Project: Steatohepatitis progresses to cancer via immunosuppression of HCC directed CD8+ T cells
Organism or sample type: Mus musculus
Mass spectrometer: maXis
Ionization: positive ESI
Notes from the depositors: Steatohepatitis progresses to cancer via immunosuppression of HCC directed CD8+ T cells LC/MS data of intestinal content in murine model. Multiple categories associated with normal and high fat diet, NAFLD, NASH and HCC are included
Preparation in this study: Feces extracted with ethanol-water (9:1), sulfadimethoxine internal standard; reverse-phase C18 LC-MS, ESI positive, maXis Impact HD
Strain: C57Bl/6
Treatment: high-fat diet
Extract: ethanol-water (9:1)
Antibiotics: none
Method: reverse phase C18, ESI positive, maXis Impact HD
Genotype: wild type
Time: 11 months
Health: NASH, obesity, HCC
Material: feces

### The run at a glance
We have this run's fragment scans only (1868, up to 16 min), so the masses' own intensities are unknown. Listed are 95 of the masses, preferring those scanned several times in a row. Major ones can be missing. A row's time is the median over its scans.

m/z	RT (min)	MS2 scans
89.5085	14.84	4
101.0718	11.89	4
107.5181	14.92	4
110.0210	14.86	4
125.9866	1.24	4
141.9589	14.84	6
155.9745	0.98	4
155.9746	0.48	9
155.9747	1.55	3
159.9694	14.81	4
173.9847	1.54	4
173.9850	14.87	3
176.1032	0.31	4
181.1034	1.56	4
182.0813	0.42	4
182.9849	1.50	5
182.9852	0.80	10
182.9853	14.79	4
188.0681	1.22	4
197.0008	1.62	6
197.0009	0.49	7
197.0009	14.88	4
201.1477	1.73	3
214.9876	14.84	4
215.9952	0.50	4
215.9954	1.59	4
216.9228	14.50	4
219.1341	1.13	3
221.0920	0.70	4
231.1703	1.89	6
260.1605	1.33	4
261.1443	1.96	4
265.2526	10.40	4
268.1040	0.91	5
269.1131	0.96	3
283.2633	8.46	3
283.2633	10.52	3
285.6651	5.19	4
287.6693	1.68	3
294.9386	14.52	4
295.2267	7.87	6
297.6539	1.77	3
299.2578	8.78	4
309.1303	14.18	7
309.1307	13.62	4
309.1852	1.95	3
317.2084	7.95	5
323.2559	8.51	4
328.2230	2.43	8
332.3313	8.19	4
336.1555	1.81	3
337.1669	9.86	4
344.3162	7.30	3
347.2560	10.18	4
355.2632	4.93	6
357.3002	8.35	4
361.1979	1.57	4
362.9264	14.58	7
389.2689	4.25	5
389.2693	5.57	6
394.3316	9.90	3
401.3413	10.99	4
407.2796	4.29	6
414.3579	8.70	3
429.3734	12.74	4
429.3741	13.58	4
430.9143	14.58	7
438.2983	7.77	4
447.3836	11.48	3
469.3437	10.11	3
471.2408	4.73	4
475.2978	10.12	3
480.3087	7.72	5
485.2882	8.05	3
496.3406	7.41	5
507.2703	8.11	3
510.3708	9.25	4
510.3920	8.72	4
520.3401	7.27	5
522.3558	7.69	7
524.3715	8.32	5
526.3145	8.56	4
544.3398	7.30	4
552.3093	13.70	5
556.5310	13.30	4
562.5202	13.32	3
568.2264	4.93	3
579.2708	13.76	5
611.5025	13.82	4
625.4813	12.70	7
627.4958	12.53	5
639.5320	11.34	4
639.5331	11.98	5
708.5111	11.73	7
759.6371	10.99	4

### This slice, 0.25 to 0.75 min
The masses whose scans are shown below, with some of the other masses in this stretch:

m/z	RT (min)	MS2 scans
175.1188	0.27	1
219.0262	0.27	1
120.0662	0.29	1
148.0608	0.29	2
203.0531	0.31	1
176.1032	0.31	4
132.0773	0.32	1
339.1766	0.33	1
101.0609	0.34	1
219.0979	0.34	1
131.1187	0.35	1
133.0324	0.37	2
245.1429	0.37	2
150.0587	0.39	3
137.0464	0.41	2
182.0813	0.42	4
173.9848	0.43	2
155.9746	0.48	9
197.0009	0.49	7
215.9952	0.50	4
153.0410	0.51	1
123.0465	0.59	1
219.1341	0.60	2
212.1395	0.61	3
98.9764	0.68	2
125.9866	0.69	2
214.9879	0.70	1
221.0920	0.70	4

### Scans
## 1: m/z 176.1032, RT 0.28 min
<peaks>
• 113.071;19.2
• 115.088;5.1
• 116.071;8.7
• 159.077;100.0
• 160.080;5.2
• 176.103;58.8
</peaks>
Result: [M+H]+ of Citrulline (C6H13N3O3); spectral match. NC(=O)NCCCC(N)C(=O)O. Belongs to Carboxylic acids and derivatives.

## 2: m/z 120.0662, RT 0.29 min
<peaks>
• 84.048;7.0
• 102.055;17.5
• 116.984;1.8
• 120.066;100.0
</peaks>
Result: The ion is C4H10NO3+. Possibly formed in the source.

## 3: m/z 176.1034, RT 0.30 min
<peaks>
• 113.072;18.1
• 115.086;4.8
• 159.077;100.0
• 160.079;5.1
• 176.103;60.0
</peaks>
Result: Level 2: Citrulline | C6H13N3O3 | [M+H]+ | OC(=O)C(N)CCCNC(N)=O. Belongs to Organic acids and derivatives / Carboxylic acids and derivatives.

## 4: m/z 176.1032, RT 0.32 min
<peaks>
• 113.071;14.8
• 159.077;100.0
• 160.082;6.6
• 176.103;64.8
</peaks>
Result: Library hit: Citrulline; C6H13N3O3; [M+H]+; NC(=O)NCCCC(N)C(=O)O. Class: Organic acids and derivatives / Carboxylic acids and derivatives.

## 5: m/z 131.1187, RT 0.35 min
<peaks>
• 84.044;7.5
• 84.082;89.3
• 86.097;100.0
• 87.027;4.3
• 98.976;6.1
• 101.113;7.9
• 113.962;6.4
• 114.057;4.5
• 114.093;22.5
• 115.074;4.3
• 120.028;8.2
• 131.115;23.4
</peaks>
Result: Precursor loses NH3 to 114.093, CH3NO to 86.097.

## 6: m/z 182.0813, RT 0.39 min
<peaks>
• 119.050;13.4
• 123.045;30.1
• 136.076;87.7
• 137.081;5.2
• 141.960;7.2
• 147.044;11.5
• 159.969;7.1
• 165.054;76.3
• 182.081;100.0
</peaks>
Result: Putatively Tyrosine (C9H11NO3, [M+H]+): c1cc(O)ccc1CC(N)C(=O)O. Belongs to Organic acids and derivatives / Carboxylic acids and derivatives.

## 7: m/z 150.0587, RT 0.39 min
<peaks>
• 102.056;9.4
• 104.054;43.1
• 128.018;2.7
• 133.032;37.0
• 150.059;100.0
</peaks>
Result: C5H11NO2S, seen as [M+H]+; assigned to Methionine, CSCCC(N)C(=O)O. Class: Carboxylic acids and derivatives.
Possible structures for C5H11NO2S [M+H]+ (probability): Methionine, CSCCC(N)C(=O)O: 91%; other: 9%

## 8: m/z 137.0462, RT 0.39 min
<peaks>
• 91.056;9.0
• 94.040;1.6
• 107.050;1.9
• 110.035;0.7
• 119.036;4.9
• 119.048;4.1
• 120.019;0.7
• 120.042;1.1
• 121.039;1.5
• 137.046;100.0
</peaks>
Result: Precursor loses H2O to 119.036, HNCO to 94.040. Ion formula probably C5H5N4O+. This scan alone may not settle the call.

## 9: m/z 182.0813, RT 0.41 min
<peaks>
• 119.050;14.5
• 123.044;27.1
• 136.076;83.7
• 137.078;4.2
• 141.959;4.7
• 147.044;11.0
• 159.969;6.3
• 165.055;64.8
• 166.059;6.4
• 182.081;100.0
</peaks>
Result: Tyrosine, C9H11NO3, [M+H]+, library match (level 2). SMILES NC(Cc1ccc(O)cc1)C(=O)O. Class: Carboxylic acids and derivatives.

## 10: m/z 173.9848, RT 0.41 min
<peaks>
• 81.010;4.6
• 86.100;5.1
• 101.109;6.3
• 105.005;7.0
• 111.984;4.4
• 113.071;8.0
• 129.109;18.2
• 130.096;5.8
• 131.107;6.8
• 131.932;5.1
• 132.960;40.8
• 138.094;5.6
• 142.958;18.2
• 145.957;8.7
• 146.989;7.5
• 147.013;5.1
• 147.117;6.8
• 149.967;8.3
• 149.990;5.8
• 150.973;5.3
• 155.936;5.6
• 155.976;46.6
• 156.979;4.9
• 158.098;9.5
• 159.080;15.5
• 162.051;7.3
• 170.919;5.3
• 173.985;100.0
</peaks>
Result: Likely inorganic or metal-containing ion. This scan alone may not settle the call.

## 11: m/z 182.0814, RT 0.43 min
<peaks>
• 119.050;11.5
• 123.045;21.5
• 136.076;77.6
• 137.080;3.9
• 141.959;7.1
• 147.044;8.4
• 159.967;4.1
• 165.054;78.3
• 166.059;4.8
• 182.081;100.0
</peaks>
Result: [M+H]+ of Tyrosine (C9H11NO3); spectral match. NC(Cc1ccc(O)cc1)C(=O)O. Belongs to Organic acids and derivatives > Carboxylic acids and derivatives.

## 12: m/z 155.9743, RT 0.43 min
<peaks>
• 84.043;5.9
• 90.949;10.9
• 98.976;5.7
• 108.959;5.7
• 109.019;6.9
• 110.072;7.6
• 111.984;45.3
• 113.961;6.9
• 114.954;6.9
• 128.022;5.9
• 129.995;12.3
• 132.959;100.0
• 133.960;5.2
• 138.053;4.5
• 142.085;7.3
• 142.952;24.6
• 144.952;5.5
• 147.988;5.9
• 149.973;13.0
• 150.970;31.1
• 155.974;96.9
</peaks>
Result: Likely inorganic or metal-containing ion.

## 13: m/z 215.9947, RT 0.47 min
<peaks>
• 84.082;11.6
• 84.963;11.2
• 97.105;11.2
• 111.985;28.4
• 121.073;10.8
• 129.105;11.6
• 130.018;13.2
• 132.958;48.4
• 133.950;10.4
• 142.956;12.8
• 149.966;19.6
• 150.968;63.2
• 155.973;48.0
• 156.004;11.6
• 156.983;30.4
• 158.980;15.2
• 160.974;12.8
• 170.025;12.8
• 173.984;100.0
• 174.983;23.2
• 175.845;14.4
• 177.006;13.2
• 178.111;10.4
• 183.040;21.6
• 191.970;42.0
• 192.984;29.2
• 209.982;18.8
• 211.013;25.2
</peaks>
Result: Likely inorganic or metal-containing ion.

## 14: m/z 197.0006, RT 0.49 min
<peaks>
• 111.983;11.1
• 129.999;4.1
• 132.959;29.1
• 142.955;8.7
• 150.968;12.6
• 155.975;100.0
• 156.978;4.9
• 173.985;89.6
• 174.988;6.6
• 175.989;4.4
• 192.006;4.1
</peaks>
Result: Likely inorganic or metal-containing ion.

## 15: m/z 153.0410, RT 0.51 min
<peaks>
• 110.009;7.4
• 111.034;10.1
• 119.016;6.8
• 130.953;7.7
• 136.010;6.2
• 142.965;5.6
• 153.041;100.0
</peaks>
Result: Ion formula probably C5H5N4O2+.

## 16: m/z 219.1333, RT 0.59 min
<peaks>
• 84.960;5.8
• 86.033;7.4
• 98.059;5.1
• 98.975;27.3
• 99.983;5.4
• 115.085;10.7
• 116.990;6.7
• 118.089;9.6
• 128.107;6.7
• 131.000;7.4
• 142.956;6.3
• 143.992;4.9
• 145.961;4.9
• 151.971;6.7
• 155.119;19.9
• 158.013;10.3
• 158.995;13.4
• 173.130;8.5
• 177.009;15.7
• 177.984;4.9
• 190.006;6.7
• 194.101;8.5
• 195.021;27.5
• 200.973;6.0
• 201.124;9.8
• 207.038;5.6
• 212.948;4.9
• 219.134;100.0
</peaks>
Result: Precursor loses H2O to 201.124. The ion is C9H19N2O4+. This scan alone may not settle the call.

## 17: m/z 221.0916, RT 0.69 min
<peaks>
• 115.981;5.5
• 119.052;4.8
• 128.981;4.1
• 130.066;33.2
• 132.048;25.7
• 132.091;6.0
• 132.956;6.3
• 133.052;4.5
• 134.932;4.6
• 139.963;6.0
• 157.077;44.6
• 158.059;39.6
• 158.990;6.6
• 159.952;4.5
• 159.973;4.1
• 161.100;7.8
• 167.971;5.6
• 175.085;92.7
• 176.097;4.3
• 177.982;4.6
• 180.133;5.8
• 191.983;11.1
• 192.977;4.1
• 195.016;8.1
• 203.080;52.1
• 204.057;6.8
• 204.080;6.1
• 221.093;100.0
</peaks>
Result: The ion is C11H13N2O3+. This scan alone may not settle the call.

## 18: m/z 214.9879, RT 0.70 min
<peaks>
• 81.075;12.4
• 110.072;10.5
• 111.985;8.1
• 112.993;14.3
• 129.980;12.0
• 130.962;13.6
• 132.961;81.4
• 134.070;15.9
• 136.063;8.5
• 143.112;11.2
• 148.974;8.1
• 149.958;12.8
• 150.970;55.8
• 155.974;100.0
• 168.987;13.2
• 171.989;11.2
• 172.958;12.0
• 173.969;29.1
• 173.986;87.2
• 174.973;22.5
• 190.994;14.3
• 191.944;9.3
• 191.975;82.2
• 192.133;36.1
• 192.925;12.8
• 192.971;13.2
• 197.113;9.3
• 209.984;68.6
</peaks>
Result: Likely inorganic or metal-containing ion.

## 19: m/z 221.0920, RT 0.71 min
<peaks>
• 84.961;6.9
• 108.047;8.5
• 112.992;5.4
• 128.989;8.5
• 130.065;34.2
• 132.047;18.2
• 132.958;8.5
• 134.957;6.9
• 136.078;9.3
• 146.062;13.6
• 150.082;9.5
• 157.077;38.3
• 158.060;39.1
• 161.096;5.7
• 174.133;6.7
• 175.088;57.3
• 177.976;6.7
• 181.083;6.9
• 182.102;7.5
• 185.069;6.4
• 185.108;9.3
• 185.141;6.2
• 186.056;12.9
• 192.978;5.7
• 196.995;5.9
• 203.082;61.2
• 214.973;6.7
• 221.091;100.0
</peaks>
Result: The ion is C11H13N2O3+.

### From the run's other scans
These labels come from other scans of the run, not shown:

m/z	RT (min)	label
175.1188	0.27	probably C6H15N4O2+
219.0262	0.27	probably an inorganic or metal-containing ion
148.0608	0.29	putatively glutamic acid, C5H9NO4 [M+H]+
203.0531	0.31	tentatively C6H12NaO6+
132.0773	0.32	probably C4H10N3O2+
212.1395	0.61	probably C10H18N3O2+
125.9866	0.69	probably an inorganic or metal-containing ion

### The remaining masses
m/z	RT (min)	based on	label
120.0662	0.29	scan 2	probably C4H10NO3+
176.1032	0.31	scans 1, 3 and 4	putatively Citrulline, C6H13N3O3 [M+H]+
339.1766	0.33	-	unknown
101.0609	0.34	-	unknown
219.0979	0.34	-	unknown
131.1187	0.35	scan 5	unknown
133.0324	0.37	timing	probably [M+H-NH3]+ of the molecule that gives 150.0587 (Methionine)
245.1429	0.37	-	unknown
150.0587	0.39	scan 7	Methionine, C5H11NO2S [M+H]+
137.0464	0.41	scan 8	tentatively C5H5N4O+
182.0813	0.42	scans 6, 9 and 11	putatively Tyrosine, C9H11NO3 [M+H]+
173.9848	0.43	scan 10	probably an inorganic or metal-containing ion
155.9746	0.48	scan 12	probably an inorganic or metal-containing ion
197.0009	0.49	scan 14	probably an inorganic or metal-containing ion
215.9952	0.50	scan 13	probably an inorganic or metal-containing ion
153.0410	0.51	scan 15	tentatively C5H5N4O2+
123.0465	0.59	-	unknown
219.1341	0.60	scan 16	probably C9H19N2O4+
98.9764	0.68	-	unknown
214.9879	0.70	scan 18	probably an inorganic or metal-containing ion
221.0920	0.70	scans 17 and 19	probably C11H13N2O3+

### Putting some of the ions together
- At 0.39 min, 2 masses probably come from one molecule, Methionine (C5H11NO2S): 150.0587 [M+H]+ and 133.0324 [M+H-NH3]+.